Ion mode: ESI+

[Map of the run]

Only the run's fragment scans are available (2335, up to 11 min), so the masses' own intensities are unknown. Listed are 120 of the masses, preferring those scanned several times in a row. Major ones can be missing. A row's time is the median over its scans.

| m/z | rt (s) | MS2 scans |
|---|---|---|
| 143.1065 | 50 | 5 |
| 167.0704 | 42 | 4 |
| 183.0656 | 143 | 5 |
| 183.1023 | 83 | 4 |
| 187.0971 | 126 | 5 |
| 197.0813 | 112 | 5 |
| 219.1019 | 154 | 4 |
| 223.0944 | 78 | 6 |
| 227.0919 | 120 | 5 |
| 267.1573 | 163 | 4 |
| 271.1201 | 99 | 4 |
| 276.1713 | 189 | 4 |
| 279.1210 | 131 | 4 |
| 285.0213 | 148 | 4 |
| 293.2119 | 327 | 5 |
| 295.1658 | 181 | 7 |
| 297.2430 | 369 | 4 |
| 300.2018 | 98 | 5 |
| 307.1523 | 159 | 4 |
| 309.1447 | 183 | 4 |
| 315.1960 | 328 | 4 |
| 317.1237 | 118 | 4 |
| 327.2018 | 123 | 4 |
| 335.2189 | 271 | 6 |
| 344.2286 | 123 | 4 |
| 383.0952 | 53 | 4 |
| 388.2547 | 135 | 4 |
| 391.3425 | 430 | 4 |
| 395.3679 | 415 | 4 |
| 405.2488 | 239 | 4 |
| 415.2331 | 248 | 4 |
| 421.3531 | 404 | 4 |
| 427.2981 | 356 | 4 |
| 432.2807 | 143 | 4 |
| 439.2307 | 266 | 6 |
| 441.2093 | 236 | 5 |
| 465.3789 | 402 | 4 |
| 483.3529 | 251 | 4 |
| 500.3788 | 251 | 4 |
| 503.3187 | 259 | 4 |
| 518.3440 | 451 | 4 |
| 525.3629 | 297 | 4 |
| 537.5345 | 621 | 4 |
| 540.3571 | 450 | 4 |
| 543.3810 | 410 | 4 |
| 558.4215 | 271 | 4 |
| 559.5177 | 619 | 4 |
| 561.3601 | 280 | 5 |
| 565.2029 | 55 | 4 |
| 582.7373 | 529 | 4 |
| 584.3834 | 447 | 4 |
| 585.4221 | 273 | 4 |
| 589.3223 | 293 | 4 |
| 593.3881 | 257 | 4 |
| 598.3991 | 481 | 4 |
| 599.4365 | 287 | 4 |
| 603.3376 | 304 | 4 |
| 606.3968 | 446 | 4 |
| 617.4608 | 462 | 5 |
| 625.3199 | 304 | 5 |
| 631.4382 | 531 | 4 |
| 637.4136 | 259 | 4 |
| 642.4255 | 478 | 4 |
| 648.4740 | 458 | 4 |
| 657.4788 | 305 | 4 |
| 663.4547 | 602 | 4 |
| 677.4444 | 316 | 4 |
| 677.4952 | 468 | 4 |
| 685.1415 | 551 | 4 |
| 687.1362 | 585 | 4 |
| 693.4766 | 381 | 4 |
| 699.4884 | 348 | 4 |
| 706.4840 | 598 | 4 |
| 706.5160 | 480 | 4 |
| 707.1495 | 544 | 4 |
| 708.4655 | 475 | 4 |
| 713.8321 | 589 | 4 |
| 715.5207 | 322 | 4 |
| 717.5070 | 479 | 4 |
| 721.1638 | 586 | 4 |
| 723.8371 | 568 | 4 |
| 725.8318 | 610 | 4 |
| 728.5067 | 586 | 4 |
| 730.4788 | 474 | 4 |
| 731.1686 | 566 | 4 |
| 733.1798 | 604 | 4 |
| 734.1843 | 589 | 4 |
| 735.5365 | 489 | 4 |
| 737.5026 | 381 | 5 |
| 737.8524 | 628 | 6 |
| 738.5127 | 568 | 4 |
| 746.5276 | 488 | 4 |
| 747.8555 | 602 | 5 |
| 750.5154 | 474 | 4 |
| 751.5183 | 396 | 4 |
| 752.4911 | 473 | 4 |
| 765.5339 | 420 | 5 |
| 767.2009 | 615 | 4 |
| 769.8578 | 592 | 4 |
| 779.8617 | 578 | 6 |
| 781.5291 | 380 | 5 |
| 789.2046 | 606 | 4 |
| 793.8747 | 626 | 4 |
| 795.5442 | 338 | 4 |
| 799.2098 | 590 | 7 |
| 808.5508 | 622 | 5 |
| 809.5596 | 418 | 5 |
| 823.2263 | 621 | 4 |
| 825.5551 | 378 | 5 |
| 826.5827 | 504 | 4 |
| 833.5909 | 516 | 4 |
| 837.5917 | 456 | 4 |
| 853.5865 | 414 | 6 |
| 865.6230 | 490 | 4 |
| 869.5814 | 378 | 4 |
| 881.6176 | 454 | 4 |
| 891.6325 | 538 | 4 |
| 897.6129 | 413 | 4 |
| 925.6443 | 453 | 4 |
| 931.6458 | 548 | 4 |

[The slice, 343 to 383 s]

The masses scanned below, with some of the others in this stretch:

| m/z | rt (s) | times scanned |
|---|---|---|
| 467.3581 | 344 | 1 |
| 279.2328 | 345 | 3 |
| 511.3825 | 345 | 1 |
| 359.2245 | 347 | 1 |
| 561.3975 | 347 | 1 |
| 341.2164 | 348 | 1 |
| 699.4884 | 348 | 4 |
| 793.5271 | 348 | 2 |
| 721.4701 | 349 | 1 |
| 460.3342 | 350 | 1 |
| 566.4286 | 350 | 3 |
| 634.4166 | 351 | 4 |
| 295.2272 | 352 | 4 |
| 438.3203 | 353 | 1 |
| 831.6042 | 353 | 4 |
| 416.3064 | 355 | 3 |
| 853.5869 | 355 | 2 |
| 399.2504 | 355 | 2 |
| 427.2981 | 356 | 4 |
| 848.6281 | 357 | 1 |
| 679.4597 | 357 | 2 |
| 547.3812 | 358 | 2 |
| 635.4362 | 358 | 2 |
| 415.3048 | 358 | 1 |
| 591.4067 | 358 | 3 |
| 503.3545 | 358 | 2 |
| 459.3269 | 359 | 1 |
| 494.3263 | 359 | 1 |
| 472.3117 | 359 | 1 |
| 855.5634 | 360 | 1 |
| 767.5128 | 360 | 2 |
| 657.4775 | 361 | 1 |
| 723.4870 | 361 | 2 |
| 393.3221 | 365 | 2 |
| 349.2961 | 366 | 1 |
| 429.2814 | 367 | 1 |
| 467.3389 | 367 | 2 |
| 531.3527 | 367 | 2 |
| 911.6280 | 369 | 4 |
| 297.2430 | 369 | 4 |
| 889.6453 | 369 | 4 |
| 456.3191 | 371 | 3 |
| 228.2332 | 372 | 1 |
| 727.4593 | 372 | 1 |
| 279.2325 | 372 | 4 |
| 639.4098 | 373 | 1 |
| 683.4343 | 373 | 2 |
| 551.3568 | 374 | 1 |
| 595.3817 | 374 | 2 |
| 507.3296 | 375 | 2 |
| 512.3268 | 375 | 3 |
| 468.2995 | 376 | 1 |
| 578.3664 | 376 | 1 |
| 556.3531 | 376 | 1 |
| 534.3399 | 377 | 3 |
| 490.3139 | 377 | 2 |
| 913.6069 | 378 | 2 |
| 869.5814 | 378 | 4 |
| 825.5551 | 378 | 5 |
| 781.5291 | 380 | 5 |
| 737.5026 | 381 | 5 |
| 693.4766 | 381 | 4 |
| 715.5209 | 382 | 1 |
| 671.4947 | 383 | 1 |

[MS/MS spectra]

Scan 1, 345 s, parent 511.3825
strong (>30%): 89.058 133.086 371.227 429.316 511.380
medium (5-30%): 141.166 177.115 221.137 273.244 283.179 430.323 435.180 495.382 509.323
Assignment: Ion formula probably C26H55O9+. A better scan would help confirm this.

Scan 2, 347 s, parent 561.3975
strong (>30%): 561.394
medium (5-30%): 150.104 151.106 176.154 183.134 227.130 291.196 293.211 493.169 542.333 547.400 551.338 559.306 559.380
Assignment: Ion formula probably C28H58NaO9+.

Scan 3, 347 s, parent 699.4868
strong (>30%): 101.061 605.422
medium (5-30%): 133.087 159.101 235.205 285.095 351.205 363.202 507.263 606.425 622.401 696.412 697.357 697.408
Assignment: Ion formula probably C35H71O13+. A better scan would help confirm this.

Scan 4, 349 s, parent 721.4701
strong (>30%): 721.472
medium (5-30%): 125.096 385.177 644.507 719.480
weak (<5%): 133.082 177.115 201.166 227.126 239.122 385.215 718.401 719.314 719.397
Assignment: Small ions: 125.096 C8H13O+.

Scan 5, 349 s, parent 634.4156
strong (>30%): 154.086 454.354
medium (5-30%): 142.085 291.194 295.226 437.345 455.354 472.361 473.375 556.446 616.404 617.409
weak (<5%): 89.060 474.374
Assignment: Ion formula probably C31H57N5NaO7+. This ion alone may not settle the call.
Fragment ions:
- 616.404: C31H55N5NaO6+
- 473.375: C29H49N2O3+
- 454.354: C26H48NO5+
- 437.345: C22H46N4NaO3+
- 291.194: C16H28NaO3+
- 154.086: C8H12NO2+

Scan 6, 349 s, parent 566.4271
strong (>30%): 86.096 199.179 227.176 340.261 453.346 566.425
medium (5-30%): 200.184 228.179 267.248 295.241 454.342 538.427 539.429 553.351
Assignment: Likely formula C30H55N5O5 ([M+H]+, ion C30H56N5O5+). Likely class: Carboxylic acids and derivatives.
Fragment ions:
- 566.425: precursor
- 454.342: C28H44N3O2+
- 295.241: C22H31+
- 227.176: C12H23N2O2+
- 86.096: C5H12N+
Structure candidates for C30H55N5O5 [M+H]+, most likely first:
- CC(C)CC1NC(=O)C(CC(C)C)NC(=O)C(CC(C)C)NC(=O)C(CC(C)C)NC(=O)C(CC(C)C)NC1=O 19%
- Viscumamide, CCC(C)C1NC(=O)C(CC(C)C)NC(=O)C(C(C)CC)NC(=O)C(CC(C)C)NC(=O)C(CC(C)C)NC1=O 13%
- Clavatustide C, CCC(C)C1NC(=O)C(CC(C)C)NC(=O)C(CC(C)C)NC(=O)C(CC(C)C)NC(=O)C(C(C)CC)NC1=O 7%
- Cyclo-(L-Ile-Leu-Leu-Leu-Leu), CCC(C)C1NC(=O)C(CC(C)C)NC(=O)C(CC(C)C)NC(=O)C(CC(C)C)NC(=O)C(CC(C)C)NC1=O 7%
- other 54%

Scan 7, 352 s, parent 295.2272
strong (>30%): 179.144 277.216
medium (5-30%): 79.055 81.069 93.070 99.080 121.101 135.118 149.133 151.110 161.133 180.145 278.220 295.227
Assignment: Tentatively the lipid FA 18:3;O (C18H30O3, [M+H]+).
Fragment ions:
- 295.227: precursor
- 277.216: C18H29O2+
- 161.133: C12H17+
- 149.133: C11H17+
- 135.118: C10H15+
- 121.101: C9H13+
- 99.080: C6H11O+
- 93.070: C7H9+
- 81.069: C6H9+
- 79.055: C6H7+

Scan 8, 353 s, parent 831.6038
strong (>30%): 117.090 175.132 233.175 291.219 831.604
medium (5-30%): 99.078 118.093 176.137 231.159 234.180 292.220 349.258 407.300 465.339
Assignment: [M+H]+ of C42H86O15, probably CC(O)COC(C)COC(C)COC(C)COC(C)COC(C)COC(C)COC(C)COC(C)COC(C)COC(C)COC(C)COC(C)COC(C)CO. Likely class: Organooxygen compounds.
Fragment ions:
- 831.604: precursor
- 407.300: C21H43O7+
- 349.258: C18H37O6+
- 233.175: C12H25O4+
- 231.159: C12H23O4+
- 175.132: C9H19O3+
- 117.090: C6H13O2+
Structure candidates for C42H86O15 [M+H]+, most likely first:
- CC(O)COC(C)COC(C)COC(C)COC(C)COC(C)COC(C)COC(C)COC(C)COC(C)COC(C)COC(C)COC(C)COC(C)CO 74%
- other 26%

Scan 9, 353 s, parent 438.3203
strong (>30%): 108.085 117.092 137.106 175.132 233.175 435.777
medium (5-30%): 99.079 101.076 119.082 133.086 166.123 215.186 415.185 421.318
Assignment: Ion formula probably C25H44NO5+. A better scan would help confirm this.

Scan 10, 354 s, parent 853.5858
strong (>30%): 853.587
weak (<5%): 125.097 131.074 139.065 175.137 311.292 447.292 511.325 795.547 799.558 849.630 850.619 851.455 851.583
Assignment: Comes out with scan 8, and together they fit one molecule, C42H86O15, as [M+H]+ there and [M+Na]+ here. The ion is then C42H86NaO15+.

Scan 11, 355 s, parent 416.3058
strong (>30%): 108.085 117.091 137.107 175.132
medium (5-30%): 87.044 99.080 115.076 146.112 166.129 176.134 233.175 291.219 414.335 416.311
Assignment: Small ions: 137.107 C8H13N2+, 117.091 C6H13O2+, 99.080 C6H11O+, 87.044 C4H7O2+.

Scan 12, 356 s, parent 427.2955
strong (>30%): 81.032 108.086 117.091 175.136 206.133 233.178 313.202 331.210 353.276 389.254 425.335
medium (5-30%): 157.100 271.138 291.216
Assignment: Ion formula probably C26H39N2O3+.

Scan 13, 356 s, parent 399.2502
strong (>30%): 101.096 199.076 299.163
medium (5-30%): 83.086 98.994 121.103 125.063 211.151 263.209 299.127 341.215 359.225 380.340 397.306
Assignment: Small ions: 101.096 C6H13O+, 83.086 C6H11+. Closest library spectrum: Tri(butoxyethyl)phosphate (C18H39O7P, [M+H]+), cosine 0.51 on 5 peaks; too weak to name it.

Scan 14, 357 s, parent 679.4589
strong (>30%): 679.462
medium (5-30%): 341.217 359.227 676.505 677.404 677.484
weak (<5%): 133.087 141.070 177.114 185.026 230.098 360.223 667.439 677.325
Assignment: Ion formula probably C33H68NaO12+. This ion alone may not settle the call.

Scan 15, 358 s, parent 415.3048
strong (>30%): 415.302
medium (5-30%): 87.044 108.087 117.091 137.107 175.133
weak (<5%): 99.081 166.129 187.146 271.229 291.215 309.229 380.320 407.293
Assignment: Small ions: 137.107 C8H13N2+, 117.091 C6H13O2+, 87.044 C4H7O2+.

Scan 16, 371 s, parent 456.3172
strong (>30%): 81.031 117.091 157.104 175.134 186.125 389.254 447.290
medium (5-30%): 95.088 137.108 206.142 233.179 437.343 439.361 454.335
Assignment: Ion formula probably C21H46NO9+. A better scan would help confirm this. Much of the strong signal is not assigned to this ion.

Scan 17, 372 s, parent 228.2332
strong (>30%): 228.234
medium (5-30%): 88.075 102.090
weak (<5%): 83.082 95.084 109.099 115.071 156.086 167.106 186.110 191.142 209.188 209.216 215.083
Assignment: Not annotated.

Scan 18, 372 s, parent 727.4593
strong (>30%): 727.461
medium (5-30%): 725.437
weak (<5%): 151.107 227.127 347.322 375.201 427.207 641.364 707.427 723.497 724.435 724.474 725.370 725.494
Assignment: Ion formula probably C37H68NaO12+. This ion alone may not settle the call.

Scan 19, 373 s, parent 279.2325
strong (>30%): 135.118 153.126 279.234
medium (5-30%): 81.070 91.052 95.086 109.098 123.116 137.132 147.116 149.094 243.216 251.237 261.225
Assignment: Mass differences fit CO to 251.237. Small ions: 147.116 C11H15+, 95.086 C7H11+, 81.070 C6H9+.

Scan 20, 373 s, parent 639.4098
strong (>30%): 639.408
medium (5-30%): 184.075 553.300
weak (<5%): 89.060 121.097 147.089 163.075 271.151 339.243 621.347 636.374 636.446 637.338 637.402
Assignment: Small ions: 121.097 C4H13N2O2+, 89.060 C4H9O2+. Possible markers: 89.060 (polyethylene glycol unit).

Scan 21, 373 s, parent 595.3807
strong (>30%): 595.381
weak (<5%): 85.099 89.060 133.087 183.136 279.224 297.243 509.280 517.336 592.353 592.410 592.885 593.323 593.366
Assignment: Ion formula probably C31H56NaO9+. This ion alone may not settle the call.

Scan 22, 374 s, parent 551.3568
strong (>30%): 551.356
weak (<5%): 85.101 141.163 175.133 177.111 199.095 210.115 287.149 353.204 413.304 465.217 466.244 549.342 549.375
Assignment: Ion formula probably C29H52NaO8+. This ion alone may not settle the call.

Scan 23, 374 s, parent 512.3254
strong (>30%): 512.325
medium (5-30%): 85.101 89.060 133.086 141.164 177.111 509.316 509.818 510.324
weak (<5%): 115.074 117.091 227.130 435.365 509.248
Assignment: Small ions: 141.164 C10H21+, 133.086 C6H13O3+, 117.091 C6H13O2+, 89.060 C4H9O2+, 85.101 C6H13+. Possible markers: 133.086 (polyethylene glycol unit), 89.060 (polyethylene glycol unit).

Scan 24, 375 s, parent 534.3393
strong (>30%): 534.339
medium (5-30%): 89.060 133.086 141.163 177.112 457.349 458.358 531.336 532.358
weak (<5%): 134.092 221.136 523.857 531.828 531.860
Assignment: Small ions: 133.086 C6H13O3+. Possible markers: 133.086 (polyethylene glycol unit).

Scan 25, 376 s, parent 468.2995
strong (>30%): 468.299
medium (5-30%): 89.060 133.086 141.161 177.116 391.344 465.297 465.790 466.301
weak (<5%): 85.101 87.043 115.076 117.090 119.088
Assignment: Small ions: 133.086 C6H13O3+, 115.076 C6H11O2+, 89.060 C4H9O2+, 85.101 C6H13+. Possible markers: 133.086 (polyethylene glycol unit), 89.060 (polyethylene glycol unit).

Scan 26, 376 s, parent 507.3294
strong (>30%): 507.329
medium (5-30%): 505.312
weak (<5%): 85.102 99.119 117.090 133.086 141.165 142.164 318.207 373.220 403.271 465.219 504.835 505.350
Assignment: Ion formula C27H48NaO7+; adduct and structure open. This ion alone may not settle the call.

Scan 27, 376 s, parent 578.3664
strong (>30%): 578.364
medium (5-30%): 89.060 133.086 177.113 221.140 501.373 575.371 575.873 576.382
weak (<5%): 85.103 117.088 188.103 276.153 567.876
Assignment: Small ions: 133.086 C6H13O3+, 89.060 C4H9O2+. Possible markers: 133.086 (polyethylene glycol unit), 89.060 (polyethylene glycol unit).

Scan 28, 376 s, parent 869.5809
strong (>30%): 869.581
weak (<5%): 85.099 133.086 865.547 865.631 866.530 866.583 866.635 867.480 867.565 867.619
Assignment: Ion formula probably C42H86NaO16+. This ion alone may not settle the call.

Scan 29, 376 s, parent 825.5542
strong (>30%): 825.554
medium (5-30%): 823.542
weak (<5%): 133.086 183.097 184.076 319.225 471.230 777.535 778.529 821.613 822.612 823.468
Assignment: Ion formula probably C40H82NaO15+. This ion alone may not settle the call.

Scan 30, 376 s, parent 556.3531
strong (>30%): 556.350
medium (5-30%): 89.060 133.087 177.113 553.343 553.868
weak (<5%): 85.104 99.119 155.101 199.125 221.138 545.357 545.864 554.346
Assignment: Small ions: 89.060 C4H9O2+. Possible markers: 89.060 (polyethylene glycol unit).

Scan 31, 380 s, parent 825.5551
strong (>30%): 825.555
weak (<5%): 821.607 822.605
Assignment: Ion formula probably C40H82NaO15+. This ion alone may not settle the call.

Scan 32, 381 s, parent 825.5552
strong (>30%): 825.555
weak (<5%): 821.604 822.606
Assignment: Ion formula probably C40H82NaO15+. This ion alone may not settle the call.

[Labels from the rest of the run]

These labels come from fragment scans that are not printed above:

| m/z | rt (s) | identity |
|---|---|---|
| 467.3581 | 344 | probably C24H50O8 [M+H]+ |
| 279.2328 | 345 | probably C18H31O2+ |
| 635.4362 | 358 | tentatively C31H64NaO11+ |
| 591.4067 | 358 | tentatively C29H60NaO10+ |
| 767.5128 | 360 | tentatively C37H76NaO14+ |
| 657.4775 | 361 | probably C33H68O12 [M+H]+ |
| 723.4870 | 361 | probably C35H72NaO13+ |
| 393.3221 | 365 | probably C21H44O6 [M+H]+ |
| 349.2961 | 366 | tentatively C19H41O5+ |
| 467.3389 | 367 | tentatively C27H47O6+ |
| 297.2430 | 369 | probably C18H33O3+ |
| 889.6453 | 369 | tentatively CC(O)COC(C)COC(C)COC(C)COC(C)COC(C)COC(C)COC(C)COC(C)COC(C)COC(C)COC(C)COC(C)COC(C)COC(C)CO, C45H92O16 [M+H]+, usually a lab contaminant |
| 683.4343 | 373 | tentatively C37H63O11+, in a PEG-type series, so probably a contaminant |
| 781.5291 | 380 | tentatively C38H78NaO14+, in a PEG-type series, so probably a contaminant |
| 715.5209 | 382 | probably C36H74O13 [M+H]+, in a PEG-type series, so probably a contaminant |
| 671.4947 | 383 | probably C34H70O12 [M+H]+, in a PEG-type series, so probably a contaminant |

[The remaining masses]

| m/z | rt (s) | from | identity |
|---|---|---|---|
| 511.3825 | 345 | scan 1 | tentatively C26H55O9+ |
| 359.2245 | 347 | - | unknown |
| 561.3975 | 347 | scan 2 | tentatively C28H58NaO9+ |
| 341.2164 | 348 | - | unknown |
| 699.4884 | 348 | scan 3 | tentatively C35H71O13+ |
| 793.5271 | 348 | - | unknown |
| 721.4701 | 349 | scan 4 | unknown |
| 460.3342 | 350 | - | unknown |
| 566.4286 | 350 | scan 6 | probably C30H55N5O5 [M+H]+ |
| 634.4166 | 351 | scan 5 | tentatively C31H57N5NaO7+ |
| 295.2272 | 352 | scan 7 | tentatively FA 18:3;O, C18H30O3 [M+H]+ |
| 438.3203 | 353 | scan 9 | tentatively C25H44NO5+ |
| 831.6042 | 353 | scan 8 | likely CC(O)COC(C)COC(C)COC(C)COC(C)COC(C)COC(C)COC(C)COC(C)COC(C)COC(C)COC(C)COC(C)COC(C)CO, C42H86O15 [M+H]+, usually a lab contaminant |
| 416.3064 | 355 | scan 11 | unknown |
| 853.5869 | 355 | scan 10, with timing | probably [M+Na]+ of the molecule that gives 831.6042 (C42H86O15), usually a lab contaminant |
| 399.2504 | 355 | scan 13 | unknown |
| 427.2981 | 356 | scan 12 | tentatively C26H39N2O3+ |
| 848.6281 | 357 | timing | probably [M+NH4]+ of the molecule that gives 831.6042 (C42H86O15), usually a lab contaminant |
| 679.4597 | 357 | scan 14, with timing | probably [M+Na]+ of the molecule that gives 657.4775 (C33H68O12) |
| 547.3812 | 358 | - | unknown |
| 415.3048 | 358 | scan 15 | unknown |
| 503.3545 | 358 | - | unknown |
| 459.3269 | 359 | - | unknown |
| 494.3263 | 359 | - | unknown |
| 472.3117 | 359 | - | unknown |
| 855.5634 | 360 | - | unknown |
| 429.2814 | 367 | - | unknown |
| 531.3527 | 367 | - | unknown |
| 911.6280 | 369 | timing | probably [M+Na]+ of the molecule that gives 889.6453 (C45H92O16), usually a lab contaminant |
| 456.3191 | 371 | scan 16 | tentatively C21H46NO9+ (the spectrum may be mixed) |
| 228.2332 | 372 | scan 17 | unknown |
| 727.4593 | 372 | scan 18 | tentatively C37H68NaO12+, in a PEG-type series, so probably a contaminant |
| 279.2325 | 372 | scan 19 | unknown |
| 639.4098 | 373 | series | likely a PEG-type polymer or detergent, in a series 44.026 Da apart in neutral mass |
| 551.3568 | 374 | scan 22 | tentatively C29H52NaO8+, in a PEG-type series, so probably a contaminant |
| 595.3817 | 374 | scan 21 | tentatively C31H56NaO9+, in a PEG-type series, so probably a contaminant |
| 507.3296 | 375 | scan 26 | probably C27H48NaO7+, in a PEG-type series, so probably a contaminant |
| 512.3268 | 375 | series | likely a PEG-type polymer or detergent, in a series 44.026 Da apart in neutral mass |
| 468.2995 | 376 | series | likely a PEG-type polymer or detergent, in a series 44.026 Da apart in neutral mass |
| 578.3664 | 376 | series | likely a PEG-type polymer or detergent, in a series 44.026 Da apart in neutral mass |
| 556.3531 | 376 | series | likely a PEG-type polymer or detergent, in a series 44.026 Da apart in neutral mass |
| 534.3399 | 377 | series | likely a PEG-type polymer or detergent, in a series 44.026 Da apart in neutral mass |
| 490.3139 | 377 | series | likely a PEG-type polymer or detergent, in a series 44.026 Da apart in neutral mass |
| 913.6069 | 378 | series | likely a PEG-type polymer or detergent, in a series 44.026 Da apart in neutral mass |
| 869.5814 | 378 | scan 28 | tentatively C42H86NaO16+, in a PEG-type series, so probably a contaminant |
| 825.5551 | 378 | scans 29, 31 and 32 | tentatively C40H82NaO15+, in a PEG-type series, so probably a contaminant |
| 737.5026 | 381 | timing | probably [M+Na]+ of the molecule that gives 715.5209 (C36H74O13), in a PEG-type series, so probably a contaminant |
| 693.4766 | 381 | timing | probably [M+Na]+ of the molecule that gives 671.4947 (C34H70O12), in a PEG-type series, so probably a contaminant |

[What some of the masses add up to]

- At 353 s, 3 masses probably come from one molecule, likely CC(O)COC(C)COC(C)COC(C)COC(C)COC(C)COC(C)COC(C)COC(C)COC(C)COC(C)COC(C)COC(C)COC(C)CO (C42H86O15), usually a lab contaminant: 831.6042 [M+H]+, 853.5869 [M+Na]+ and 848.6281 [M+NH4]+.
- At 361 s, 2 masses probably come from one molecule, C33H68O12: 657.4775 [M+H]+ and 679.4597 [M+Na]+.
- At 369 s, 2 masses probably come from one molecule, tentatively CC(O)COC(C)COC(C)COC(C)COC(C)COC(C)COC(C)COC(C)COC(C)COC(C)COC(C)COC(C)COC(C)COC(C)COC(C)CO (C45H92O16), usually a lab contaminant: 889.6453 [M+H]+ and 911.6280 [M+Na]+.
- At 382 s, 2 masses probably come from one molecule, C36H74O13, in a PEG-type series, so probably a contaminant: 715.5209 [M+H]+ and 737.5026 [M+Na]+.
- At 383 s, 2 masses probably come from one molecule, C34H70O12, in a PEG-type series, so probably a contaminant: 671.4947 [M+H]+ and 693.4766 [M+Na]+.